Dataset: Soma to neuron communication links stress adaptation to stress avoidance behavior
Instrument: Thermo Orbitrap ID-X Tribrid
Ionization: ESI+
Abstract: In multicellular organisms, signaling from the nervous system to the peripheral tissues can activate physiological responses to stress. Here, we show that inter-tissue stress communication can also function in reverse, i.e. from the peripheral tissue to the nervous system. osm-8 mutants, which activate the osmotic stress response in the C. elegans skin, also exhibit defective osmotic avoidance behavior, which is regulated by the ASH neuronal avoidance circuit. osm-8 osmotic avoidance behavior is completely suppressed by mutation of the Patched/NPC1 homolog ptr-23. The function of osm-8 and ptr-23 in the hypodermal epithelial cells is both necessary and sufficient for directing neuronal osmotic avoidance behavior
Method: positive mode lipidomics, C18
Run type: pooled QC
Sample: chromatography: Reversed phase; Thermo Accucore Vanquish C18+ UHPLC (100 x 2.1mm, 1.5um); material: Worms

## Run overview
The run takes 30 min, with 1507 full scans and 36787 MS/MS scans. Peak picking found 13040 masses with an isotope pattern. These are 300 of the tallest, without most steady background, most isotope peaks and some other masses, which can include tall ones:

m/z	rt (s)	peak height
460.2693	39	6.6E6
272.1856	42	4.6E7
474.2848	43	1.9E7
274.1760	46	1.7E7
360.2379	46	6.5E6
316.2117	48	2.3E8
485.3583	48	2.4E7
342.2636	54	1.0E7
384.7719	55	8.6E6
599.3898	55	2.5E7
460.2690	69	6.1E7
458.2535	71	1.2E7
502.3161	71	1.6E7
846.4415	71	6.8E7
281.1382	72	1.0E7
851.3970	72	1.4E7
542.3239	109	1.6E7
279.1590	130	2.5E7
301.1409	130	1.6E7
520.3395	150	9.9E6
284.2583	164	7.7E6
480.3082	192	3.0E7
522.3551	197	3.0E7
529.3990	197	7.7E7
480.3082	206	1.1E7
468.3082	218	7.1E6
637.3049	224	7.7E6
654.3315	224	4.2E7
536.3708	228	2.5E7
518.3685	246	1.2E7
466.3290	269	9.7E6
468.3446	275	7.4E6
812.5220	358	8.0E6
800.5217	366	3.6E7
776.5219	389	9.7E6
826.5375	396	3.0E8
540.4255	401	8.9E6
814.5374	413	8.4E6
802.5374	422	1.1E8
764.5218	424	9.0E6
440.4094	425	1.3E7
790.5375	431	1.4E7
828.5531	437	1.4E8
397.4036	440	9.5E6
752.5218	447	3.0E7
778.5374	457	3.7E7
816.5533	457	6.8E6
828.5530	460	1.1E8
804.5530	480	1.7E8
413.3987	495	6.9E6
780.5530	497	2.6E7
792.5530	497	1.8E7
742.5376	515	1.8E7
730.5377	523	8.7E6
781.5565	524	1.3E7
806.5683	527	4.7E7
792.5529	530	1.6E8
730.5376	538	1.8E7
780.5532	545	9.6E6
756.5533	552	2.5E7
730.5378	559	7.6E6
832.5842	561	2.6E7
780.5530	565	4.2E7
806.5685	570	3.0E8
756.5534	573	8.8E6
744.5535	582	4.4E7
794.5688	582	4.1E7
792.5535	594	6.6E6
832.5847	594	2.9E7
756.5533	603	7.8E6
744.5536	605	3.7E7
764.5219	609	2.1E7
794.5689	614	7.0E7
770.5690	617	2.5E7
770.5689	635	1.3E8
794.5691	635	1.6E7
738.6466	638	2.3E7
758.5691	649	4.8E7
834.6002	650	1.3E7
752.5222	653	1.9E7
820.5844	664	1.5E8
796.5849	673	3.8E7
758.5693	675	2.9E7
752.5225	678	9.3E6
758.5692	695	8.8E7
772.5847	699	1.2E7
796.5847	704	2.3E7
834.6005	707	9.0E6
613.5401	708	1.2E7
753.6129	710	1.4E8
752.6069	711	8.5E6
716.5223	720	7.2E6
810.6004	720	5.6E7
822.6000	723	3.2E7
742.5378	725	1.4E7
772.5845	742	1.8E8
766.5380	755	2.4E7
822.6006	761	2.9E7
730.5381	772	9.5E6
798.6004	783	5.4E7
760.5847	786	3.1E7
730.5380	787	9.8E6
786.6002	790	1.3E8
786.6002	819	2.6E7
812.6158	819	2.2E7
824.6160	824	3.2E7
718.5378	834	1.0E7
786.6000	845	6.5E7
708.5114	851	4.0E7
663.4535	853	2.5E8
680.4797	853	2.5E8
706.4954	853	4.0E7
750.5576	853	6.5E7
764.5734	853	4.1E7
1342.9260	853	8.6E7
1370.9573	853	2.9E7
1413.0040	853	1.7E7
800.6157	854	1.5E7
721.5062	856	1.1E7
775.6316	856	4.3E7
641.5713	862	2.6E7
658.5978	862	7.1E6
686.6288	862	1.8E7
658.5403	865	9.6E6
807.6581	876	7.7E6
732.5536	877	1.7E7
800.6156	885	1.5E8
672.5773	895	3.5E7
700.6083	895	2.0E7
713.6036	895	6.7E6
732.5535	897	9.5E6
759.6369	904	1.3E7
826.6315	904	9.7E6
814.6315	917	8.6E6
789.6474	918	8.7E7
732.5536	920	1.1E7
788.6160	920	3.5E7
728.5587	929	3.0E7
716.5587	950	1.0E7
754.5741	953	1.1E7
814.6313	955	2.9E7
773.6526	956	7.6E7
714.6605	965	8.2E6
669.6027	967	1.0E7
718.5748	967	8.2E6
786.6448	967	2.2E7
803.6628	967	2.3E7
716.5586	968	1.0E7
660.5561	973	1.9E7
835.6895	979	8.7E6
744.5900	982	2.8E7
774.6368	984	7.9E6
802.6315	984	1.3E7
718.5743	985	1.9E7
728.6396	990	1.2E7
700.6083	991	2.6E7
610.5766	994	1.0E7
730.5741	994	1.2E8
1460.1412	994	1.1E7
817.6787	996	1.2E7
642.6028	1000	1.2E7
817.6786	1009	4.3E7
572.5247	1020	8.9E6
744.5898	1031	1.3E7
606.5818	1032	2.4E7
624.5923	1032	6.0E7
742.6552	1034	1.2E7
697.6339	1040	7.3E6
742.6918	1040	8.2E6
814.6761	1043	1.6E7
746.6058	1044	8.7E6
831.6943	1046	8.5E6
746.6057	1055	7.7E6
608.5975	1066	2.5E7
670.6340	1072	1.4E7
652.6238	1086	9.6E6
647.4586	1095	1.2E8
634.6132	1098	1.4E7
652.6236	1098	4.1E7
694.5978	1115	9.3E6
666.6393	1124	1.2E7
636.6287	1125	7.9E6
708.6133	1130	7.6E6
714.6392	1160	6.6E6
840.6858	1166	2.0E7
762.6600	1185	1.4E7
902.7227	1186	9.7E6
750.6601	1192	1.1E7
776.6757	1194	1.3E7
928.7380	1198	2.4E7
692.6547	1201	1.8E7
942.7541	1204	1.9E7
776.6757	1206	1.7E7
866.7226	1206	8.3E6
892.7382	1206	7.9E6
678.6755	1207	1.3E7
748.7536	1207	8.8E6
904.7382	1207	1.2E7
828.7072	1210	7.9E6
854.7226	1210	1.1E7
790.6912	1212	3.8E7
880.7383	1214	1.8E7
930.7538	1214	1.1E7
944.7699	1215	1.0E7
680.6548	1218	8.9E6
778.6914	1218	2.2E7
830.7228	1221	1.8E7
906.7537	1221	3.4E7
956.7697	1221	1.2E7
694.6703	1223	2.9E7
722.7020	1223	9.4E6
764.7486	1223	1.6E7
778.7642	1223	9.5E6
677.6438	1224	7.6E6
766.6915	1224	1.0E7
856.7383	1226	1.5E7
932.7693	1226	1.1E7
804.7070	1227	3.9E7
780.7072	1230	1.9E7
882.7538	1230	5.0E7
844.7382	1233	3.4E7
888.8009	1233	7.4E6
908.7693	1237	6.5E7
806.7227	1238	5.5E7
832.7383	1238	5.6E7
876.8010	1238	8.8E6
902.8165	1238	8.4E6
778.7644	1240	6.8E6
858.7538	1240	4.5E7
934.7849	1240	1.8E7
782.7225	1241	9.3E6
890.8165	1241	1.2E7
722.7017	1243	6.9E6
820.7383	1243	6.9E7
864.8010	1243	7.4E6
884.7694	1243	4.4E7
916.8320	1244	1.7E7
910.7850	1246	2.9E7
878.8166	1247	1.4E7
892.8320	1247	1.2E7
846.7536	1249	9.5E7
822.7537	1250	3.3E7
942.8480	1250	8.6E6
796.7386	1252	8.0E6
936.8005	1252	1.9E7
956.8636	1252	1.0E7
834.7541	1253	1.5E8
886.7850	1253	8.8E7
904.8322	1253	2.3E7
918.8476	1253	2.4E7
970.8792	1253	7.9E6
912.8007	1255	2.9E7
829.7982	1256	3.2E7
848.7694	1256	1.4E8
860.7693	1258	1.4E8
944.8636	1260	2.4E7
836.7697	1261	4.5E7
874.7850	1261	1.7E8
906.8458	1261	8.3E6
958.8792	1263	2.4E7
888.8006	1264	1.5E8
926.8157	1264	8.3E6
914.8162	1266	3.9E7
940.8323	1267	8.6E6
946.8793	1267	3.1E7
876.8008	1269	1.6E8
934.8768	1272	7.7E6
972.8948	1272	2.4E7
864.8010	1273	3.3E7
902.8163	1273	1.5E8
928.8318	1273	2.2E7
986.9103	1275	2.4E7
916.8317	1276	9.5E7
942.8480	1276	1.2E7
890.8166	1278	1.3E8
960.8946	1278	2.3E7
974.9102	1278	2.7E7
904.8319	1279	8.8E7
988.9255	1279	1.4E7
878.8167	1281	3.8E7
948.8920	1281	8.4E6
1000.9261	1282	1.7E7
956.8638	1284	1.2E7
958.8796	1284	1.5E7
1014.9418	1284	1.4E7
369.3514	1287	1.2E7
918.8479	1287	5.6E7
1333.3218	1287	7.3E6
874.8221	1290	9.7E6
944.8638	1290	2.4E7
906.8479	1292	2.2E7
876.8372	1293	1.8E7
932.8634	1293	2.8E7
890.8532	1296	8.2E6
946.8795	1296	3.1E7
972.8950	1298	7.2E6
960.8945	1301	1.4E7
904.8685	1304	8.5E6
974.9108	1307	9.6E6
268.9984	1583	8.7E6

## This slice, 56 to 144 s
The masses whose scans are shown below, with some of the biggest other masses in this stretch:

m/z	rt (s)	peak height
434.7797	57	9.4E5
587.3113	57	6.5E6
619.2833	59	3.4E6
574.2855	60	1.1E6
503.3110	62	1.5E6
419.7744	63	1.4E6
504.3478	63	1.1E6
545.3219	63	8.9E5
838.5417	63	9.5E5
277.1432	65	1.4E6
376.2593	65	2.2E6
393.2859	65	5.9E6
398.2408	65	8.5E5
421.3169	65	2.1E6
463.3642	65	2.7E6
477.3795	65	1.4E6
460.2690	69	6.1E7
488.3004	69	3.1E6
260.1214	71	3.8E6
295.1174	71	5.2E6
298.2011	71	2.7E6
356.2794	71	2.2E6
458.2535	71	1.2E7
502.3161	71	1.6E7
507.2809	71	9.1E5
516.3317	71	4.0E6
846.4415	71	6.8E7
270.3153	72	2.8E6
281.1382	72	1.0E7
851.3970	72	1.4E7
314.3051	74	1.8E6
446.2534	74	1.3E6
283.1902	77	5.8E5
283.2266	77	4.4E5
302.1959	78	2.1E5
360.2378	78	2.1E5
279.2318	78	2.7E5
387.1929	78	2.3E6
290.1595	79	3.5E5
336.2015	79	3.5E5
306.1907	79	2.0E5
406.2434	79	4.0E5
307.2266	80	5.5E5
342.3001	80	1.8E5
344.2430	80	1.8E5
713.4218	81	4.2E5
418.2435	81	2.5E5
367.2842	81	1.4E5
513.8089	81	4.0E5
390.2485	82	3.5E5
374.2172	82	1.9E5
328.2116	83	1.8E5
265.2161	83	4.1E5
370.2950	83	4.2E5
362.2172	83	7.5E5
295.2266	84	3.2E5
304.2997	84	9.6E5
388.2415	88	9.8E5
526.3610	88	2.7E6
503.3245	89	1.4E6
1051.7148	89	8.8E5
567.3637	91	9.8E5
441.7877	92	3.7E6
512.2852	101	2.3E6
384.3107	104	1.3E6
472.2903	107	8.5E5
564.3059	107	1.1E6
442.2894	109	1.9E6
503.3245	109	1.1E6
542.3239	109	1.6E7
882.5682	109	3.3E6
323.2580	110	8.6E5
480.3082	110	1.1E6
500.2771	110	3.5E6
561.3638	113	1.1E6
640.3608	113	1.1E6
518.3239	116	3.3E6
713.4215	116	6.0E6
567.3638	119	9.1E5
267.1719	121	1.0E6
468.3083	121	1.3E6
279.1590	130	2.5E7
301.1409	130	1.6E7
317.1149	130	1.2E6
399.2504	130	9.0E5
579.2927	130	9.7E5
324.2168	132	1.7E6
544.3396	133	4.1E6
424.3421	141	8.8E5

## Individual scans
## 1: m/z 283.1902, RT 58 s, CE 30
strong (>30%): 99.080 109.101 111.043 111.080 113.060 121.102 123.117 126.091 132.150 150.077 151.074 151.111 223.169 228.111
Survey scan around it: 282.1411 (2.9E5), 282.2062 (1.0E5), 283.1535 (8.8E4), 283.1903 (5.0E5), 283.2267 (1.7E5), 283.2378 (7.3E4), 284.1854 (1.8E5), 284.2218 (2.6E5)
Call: Ion formula probably C16H27O4+. Confidence 0.72.
Peak formulas, by exact mass: m/z 223.169 C14H23O2+ | m/z 151.111 C10H15O+ | m/z 151.074 C9H11O2+ | m/z 123.117 C9H15+ | m/z 121.102 C9H13+ | m/z 113.060 C6H9O2+ | m/z 111.080 C7H11O+ | m/z 111.043 C6H7O2+ | m/z 109.101 C8H13+ | m/z 99.080 C6H11O+

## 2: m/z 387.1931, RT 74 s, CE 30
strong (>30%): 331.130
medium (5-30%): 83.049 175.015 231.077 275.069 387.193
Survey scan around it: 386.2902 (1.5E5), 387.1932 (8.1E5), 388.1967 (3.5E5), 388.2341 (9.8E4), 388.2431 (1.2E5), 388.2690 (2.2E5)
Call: Candidate ion formulas, none certain: C19H32O6P+, score 0.72; C24H28NaO3+, score 0.09. Assuming C19H32O6P+: fragment formulas: 331.130 C15H24O6P+, 231.077 C10H16O4P+, 175.015 C6H8O4P+, 83.049 C5H7O+. Mass differences fit C4H8 to 331.130.

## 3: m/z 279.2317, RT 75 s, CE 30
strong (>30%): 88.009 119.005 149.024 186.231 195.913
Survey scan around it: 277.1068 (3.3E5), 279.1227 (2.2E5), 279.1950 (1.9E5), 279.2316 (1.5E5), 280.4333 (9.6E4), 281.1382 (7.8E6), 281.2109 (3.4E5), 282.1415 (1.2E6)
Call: Ion formula C18H31O2+; adduct and structure open. A better scan would help confirm this. Much of the strong signal is not assigned to this ion. The spectrum may be mixed.

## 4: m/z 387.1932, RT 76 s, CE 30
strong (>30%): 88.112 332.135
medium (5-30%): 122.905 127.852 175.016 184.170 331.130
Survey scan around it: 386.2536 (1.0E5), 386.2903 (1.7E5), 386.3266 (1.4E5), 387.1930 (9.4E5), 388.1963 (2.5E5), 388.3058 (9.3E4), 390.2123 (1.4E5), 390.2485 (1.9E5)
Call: Mass differences fit C4H8 to 331.130. By mass alone: 88.112 C5H14N+.

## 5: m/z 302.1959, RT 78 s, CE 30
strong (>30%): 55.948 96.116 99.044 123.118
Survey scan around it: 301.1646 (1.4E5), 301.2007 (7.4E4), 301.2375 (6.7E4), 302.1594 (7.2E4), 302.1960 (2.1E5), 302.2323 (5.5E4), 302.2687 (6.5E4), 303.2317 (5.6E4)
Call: Ion formula C15H28NO5+; adduct and structure open. A better scan would help confirm this. The spectrum may be mixed.

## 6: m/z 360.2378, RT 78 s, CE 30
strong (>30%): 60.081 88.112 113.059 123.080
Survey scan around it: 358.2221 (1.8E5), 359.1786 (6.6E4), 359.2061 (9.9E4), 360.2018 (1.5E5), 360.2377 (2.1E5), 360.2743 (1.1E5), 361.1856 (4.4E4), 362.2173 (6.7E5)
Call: Ion formula probably C18H34NO6+. Confidence 0.54. The spectrum may be mixed.
Peak formulas, by exact mass: m/z 123.080 C8H11O+ | m/z 113.059 C6H9O2+ | m/z 88.112 C5H14N+ | m/z 60.081 C3H10N+

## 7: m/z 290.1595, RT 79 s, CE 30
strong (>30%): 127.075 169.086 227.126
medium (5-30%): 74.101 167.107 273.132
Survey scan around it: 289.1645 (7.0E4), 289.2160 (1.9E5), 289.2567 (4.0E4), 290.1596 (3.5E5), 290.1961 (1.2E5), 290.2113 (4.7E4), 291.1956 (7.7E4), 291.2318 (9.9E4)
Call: Likely formula C13H20O6 ([M+NH4]+, ion C13H24NO6+). Confidence 0.83.
Peak formulas, by exact mass: m/z 169.086 C9H13O3+ | m/z 167.107 C10H15O2+ | m/z 127.075 C7H11O2+

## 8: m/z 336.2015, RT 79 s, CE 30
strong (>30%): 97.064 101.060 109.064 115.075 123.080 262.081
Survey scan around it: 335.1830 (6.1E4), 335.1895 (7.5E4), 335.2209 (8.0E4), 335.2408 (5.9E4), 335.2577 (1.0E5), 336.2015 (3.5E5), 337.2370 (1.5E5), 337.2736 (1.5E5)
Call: Ion formula probably C15H30NO7+. Confidence 0.83.
Peak formulas, by exact mass: m/z 123.080 C8H11O+ | m/z 115.075 C6H11O2+ | m/z 109.064 C7H9O+ | m/z 101.060 C5H9O2+ | m/z 97.064 C6H9O+

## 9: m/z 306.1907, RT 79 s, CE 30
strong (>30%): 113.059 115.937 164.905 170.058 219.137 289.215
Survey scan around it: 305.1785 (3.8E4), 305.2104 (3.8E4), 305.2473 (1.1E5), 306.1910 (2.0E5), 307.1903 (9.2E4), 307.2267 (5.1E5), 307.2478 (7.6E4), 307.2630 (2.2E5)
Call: Ion formula probably C14H28NO6+. A better scan would help confirm this. Much of the strong signal is not assigned to this ion.

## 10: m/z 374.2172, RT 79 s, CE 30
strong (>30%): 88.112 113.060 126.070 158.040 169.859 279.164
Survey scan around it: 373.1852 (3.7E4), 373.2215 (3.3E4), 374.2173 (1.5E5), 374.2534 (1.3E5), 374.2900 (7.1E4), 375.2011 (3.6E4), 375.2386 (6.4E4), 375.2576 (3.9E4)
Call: Ion formula probably C18H32NO7+. A better scan would help confirm this. Much of the strong signal is not assigned to this ion. The spectrum may be mixed.

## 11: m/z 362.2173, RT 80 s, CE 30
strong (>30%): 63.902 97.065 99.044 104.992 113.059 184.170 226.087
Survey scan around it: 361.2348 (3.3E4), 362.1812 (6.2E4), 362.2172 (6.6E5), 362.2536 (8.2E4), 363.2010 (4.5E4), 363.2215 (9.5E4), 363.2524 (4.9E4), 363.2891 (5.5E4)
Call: Ion formula probably C17H32NO7+. A better scan would help confirm this. Confidence 0.84.
Peak formulas, by exact mass: m/z 184.170 C11H22NO+ | m/z 113.059 C6H9O2+ | m/z 99.044 C5H7O2+ | m/z 97.065 C6H9O+

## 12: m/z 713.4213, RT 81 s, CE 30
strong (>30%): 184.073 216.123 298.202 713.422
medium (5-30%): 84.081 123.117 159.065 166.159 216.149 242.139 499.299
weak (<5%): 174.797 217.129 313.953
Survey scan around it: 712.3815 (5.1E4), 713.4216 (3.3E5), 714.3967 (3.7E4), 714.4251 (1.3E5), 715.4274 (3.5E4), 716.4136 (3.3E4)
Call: By mass alone: 166.159 C11H20N+, 159.065 C7H11O4+, 123.117 C9H15+, 84.081 C5H10N+.

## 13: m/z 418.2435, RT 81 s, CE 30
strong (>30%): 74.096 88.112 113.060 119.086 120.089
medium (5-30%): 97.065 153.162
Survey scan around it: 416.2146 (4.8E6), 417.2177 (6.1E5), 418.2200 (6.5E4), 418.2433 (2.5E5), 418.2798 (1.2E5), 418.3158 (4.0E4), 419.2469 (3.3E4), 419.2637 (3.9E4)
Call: By mass alone: 119.086 C9H11+, 113.060 C6H9O2+, 97.065 C6H9O+, 88.112 C5H14N+, 74.096 C4H12N+. The spectrum may be mixed.

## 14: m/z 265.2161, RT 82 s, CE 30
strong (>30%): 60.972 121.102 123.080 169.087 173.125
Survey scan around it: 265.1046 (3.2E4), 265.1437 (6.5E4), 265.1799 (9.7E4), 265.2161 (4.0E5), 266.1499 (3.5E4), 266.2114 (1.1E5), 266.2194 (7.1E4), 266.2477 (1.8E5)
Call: Ion formula C17H29O2+; adduct and structure open. A better scan would help confirm this. Much of the strong signal is not assigned to this ion.

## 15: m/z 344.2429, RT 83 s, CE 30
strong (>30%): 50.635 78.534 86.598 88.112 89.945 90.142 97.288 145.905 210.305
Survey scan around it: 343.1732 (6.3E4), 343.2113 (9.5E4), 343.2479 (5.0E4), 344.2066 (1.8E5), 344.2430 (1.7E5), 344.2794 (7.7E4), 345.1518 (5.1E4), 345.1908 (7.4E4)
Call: Ion formula probably C18H34NO5+. Much of the strong signal is not assigned to this ion. The spectrum may be mixed.

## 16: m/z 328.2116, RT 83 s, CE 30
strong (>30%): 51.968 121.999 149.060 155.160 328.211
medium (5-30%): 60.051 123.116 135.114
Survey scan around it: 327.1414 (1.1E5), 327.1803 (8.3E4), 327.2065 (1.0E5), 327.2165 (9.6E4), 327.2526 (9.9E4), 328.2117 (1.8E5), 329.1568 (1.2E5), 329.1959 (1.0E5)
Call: Ion formula probably C17H30NO5+. A better scan would help confirm this. Confidence 0.83. The spectrum may be mixed.
Peak formulas, by exact mass: m/z 328.211 C17H30NO5+ precursor | m/z 149.060 C9H9O2+ | m/z 123.116 C9H15+

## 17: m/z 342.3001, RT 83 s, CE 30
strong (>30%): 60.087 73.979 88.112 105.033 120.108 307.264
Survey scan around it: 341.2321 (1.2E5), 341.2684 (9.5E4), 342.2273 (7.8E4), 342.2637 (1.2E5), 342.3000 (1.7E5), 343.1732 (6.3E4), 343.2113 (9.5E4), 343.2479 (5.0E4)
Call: Ion formula probably C20H40NO3+. The spectrum may be mixed.

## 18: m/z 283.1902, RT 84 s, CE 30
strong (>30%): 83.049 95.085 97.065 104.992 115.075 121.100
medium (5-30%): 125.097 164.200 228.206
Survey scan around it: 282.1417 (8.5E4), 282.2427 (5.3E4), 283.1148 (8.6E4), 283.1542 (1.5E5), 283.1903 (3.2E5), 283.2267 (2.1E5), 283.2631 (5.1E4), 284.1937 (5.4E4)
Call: Ion formula probably C16H27O4+. Confidence 0.80. The spectrum may be mixed.
Peak formulas, by exact mass: m/z 125.097 C8H13O+ | m/z 121.100 C9H13+ | m/z 115.075 C6H11O2+ | m/z 97.065 C6H9O+ | m/z 95.085 C7H11+ | m/z 83.049 C5H7O+

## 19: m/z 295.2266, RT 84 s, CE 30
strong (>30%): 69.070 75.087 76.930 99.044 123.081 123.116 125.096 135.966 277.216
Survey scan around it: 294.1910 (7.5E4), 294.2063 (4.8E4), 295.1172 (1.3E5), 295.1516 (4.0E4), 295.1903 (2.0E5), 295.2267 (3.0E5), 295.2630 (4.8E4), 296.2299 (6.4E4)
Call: Ion formula C18H31O3+; adduct and structure open. Confidence 0.96.
Peak formulas, by exact mass: m/z 277.216 C18H29O2+ | m/z 125.096 C8H13O+ | m/z 123.116 C9H15+ | m/z 123.081 C8H11O+ | m/z 99.044 C5H7O2+ | m/z 69.070 C5H9+

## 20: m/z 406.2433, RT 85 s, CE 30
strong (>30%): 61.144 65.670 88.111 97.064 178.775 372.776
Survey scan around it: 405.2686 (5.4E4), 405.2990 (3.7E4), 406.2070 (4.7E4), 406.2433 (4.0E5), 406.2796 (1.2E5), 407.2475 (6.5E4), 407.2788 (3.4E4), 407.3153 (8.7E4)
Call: Ion formula probably C19H36NO8+. A better scan would help confirm this. Much of the strong signal is not assigned to this ion.

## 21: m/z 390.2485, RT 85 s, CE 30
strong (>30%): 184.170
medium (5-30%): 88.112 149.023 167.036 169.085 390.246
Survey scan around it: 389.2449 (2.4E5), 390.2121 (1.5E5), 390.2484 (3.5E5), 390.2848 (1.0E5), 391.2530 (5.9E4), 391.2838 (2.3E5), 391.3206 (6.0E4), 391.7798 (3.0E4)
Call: Ion formula probably C19H36NO7+. This ion alone may not settle the call. Confidence 0.70.
Peak formulas, by exact mass: m/z 390.246 C19H36NO7+ precursor | m/z 184.170 C11H22NO+ | m/z 169.085 C9H13O3+ | m/z 149.023 C8H5O3+ | m/z 88.112 C5H14N+

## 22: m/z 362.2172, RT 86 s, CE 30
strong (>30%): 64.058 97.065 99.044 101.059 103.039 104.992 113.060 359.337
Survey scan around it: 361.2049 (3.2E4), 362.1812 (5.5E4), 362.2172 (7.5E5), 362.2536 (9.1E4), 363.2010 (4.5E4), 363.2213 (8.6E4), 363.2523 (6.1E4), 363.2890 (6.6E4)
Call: Ion formula C17H32NO7+; adduct and structure open. Confidence 0.97.
Possible structures for C17H28O7 [M+NH4]+ (probability): [6-oxo-6-(2-prop-2-enoyloxyethoxy)hexyl] 6-hydroxyhexanoate, C=CC(=O)OCCOC(=O)CCCCCOC(=O)CCCCCO (11%) | C=CC(=O)OCCCOC(C1COC(C)(C)O1)C1COC(C)(C)O1 (4%) | not listed (85%)
Peak formulas, by exact mass: m/z 113.060 C6H9O2+ | m/z 103.039 C4H7O3+ | m/z 101.059 C5H9O2+ | m/z 99.044 C5H7O2+ | m/z 97.065 C6H9O+

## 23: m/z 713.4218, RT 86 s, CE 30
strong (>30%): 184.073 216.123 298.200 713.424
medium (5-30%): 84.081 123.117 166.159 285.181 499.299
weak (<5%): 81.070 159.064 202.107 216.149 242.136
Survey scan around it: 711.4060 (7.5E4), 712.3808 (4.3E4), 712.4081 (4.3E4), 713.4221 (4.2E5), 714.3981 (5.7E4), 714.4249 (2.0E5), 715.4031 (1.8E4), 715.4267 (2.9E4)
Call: By mass alone: 166.159 C11H20N+, 123.117 C9H15+, 84.081 C5H10N+.

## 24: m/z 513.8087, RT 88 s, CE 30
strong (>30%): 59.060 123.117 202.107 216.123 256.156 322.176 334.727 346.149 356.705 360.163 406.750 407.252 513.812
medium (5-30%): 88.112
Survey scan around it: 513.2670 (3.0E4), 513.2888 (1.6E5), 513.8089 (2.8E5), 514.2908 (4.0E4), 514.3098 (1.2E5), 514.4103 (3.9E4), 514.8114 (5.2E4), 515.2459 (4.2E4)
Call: By mass alone: 123.117 C9H15+, 88.112 C5H14N+, 59.060 C2H7N2+. The spectrum may be mixed.

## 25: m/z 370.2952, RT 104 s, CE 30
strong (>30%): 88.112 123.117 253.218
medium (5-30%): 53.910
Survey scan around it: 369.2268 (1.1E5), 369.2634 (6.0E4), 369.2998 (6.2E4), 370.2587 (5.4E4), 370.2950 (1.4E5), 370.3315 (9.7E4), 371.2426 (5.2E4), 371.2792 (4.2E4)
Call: Ion formula probably C21H40NO4+. Confidence 0.72. The spectrum may be mixed.
Peak formulas, by exact mass: m/z 123.117 C9H15+ | m/z 88.112 C5H14N+

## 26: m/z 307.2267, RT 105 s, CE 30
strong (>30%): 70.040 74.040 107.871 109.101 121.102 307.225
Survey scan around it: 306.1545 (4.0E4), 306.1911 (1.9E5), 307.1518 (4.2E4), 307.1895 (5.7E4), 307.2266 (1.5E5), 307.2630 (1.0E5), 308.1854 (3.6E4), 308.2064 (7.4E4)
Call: Ion formula C19H31O3+; adduct and structure open. A better scan would help confirm this. The spectrum may be mixed.

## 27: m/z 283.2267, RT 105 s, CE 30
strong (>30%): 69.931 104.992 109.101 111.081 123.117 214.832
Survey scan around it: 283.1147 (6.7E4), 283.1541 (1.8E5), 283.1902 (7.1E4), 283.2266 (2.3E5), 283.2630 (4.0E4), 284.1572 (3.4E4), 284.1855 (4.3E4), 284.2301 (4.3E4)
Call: Ion formula probably C17H31O3+. Confidence 0.65. The spectrum may be mixed.
Possible structures for C17H30O3 [M+H]+ (probability): [(4E)-5,9-dimethyldeca-4,8-dienyl] 2-methylpropyl carbonate, CC(C)=CCCC(C)=CCCCOC(=O)OCC(C)C (7%) | 2-[(2-cyclohexyl-6-ethenoxyhexan-2-yl)oxymethyl]oxirane, C=COCCCCC(C)(OCC1CO1)C1CCCCC1 (3%) | CC=CCCC(C)=CCCC(C)OC(=O)OCC(C)C (3%) | not listed (87%)
Peak formulas, by exact mass: m/z 123.117 C9H15+ | m/z 111.081 C7H11O+ | m/z 109.101 C8H13+

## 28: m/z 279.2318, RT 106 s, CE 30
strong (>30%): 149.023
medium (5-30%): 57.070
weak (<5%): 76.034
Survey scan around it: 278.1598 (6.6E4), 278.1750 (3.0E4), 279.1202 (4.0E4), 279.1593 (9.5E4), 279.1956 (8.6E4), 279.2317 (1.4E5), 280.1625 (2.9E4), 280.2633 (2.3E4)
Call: Ion formula C18H31O2+; adduct and structure open. A better scan would help confirm this. Much of the strong signal is not assigned to this ion. The spectrum may be mixed.

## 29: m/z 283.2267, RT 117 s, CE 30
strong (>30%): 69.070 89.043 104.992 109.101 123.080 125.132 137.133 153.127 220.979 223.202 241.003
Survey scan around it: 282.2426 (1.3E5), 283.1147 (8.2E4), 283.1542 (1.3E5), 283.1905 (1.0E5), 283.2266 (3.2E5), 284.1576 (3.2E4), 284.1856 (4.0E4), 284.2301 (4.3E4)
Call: Ion formula probably C17H31O3+. Confidence 0.65. The spectrum may be mixed.
Possible structures for C17H30O3 [M+H]+ (probability): 3-methylbut-2-enyl 2-(3-hydroxy-2-pentylcyclopentyl)acetate, CCCCCC1C(O)CCC1CC(=O)OCC=C(C)C (16%) | CC(=O)OC(C)(C)C1CCC2(C)CCCC(CO)C2C1 (5%) | 1,1-diethoxy-6,10-dimethylundeca-5,9-dien-2-one, CCOC(OCC)C(=O)CCC=C(C)CCC=C(C)C (5%) | not listed (74%)
Peak formulas, by exact mass: m/z 153.127 C10H17O+ | m/z 137.133 C10H17+ | m/z 125.132 C9H17+ | m/z 123.080 C8H11O+ | m/z 109.101 C8H13+ | m/z 69.070 C5H9+

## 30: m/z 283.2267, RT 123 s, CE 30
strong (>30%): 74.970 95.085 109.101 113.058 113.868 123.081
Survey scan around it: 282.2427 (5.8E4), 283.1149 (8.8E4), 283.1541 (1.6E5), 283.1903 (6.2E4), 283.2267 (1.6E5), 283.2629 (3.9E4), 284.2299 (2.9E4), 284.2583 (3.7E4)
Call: Ion formula probably C17H31O3+. Confidence 0.65. The spectrum may be mixed.
Possible structures for C17H30O3 [M+H]+ (probability): ethyl (E)-3,7-dimethyl-9-(oxolan-2-yl)non-2-enoate, CCOC(=O)C=C(C)CCCC(C)CCC1CCCO1 (7%) | CCCC(C)(O)CC(C)CC(C)C1OC(=O)C(C)=C1C (in silico) (3%) | not listed (90%)
Peak formulas, by exact mass: m/z 123.081 C8H11O+ | m/z 109.101 C8H13+ | m/z 95.085 C7H11+

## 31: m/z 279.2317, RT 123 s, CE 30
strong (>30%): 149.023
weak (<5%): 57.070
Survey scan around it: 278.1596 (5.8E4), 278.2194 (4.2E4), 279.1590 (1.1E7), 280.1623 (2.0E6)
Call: Ion formula probably C18H31O2+. This ion alone may not settle the call. Much of the strong signal is not assigned to this ion. The spectrum may be mixed.

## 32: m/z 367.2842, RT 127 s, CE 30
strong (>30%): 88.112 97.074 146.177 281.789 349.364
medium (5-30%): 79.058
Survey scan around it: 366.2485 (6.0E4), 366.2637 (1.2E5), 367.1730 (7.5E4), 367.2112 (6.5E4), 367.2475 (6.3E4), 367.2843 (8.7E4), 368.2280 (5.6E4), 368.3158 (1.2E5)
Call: Ion formula probably C22H39O4+. This ion alone may not settle the call. Much of the strong signal is not assigned to this ion. The spectrum may be mixed.

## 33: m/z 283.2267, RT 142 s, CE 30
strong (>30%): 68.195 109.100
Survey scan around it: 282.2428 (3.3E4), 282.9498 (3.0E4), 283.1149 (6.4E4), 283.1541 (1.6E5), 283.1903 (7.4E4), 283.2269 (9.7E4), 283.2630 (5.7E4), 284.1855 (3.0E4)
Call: Ion formula C17H31O3+; adduct and structure open. A better scan would help confirm this. Confidence 0.95. The spectrum may be mixed.
Peak formulas, by exact mass: m/z 109.100 C8H13+

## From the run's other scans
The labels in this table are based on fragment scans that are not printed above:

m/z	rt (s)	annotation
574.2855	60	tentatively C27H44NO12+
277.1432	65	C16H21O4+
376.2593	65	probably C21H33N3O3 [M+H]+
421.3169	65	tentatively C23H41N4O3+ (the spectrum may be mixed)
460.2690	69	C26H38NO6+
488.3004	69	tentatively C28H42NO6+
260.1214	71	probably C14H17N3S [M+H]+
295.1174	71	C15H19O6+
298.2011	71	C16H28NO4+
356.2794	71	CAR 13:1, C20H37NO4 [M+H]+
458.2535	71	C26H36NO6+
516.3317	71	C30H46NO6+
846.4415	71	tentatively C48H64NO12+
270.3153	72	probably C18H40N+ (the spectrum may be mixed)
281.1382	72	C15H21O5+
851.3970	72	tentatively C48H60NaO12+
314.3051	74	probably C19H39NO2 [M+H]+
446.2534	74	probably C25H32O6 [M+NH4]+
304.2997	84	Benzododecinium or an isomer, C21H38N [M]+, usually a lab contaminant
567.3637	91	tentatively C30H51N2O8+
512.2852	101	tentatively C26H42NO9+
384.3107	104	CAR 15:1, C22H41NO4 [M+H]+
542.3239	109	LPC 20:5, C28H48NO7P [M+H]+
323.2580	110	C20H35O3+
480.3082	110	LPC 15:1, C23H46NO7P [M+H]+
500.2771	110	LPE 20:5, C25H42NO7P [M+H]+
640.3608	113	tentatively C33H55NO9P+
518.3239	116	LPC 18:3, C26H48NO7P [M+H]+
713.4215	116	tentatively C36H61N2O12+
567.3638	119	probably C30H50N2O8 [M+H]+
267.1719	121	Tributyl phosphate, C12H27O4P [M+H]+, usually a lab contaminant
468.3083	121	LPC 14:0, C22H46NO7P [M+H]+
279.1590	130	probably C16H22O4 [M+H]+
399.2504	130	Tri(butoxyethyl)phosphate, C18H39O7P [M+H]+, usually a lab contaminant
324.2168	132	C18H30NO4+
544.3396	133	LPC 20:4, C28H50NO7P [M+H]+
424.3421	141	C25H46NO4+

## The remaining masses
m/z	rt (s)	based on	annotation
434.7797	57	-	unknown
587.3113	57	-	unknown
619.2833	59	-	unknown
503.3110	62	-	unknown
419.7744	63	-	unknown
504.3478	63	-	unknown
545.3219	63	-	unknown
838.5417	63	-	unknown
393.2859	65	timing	probably [M+NH4]+ of the molecule that gives 376.2593 (C21H33N3O3)
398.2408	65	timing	probably [M+Na]+ of the molecule that gives 376.2593 (C21H33N3O3)
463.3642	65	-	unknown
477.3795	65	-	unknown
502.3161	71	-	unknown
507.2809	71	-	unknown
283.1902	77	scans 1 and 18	tentatively C16H27O4+
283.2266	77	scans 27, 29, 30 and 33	tentatively C17H31O3+ (the spectrum may be mixed)
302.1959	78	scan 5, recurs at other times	probably C15H28NO5+ (the spectrum may be mixed) (perhaps background, or a peak's tail)
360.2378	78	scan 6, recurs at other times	tentatively C18H34NO6+ (the spectrum may be mixed) (perhaps background, or a peak's tail)
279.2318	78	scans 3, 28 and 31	probably C18H31O2+ (the spectrum may be mixed)
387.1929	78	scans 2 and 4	unknown
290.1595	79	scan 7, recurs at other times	probably C13H20O6 [M+NH4]+ (perhaps background, or a peak's tail)
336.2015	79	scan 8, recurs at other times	tentatively C15H30NO7+ (perhaps background, or a peak's tail)
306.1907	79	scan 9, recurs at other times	tentatively C14H28NO6+ (the spectrum may be mixed) (perhaps background, or a peak's tail)
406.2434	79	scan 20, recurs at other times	tentatively C19H36NO8+ (the spectrum may be mixed) (perhaps background, or a peak's tail)
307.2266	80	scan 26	probably C19H31O3+ (the spectrum may be mixed)
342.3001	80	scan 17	tentatively C20H40NO3+ (the spectrum may be mixed)
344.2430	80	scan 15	tentatively C18H34NO5+ (the spectrum may be mixed)
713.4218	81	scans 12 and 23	unknown
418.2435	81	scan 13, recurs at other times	unknown (perhaps background, or a peak's tail)
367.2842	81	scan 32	tentatively C22H39O4+ (the spectrum may be mixed)
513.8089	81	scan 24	unknown
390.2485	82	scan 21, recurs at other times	tentatively C19H36NO7+ (perhaps background, or a peak's tail)
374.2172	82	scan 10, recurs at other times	tentatively C18H32NO7+ (the spectrum may be mixed) (perhaps background, or a peak's tail)
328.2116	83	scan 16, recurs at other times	tentatively C17H30NO5+ (the spectrum may be mixed) (perhaps background, or a peak's tail)
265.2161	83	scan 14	probably C17H29O2+ (the spectrum may be mixed)
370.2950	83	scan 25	tentatively C21H40NO4+ (the spectrum may be mixed)
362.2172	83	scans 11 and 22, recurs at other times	tentatively C17H32NO7+ (perhaps background, or a peak's tail)
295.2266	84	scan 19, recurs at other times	C18H31O3+ (perhaps background, or a peak's tail)
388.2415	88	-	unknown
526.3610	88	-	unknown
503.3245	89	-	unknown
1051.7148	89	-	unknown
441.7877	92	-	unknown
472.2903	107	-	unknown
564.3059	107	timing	probably [M+Na]+ of the molecule that gives 542.3239 (LPC 20:5)
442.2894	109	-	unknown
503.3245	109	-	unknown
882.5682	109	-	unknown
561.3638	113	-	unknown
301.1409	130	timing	probably [M+Na]+ of the molecule that gives 279.1590 (C16H22O4)
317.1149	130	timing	probably [M+K]+ of the molecule that gives 279.1590 (C16H22O4)
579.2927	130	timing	probably [2M+Na]+ of the molecule that gives 279.1590 (C16H22O4)

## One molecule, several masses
- At 65 s, 3 masses probably come from one molecule, C21H33N3O3: 376.2593 [M+H]+, 398.2408 [M+Na]+ and 393.2859 [M+NH4]+.
- At 109 s, 2 masses probably come from one molecule, LPC 20:5 (C28H48NO7P): 542.3239 [M+H]+ and 564.3059 [M+Na]+.
- At 130 s, 4 masses probably come from one molecule, C16H22O4: 279.1590 [M+H]+, 301.1409 [M+Na]+, 317.1149 [M+K]+ and 579.2927 [2M+Na]+.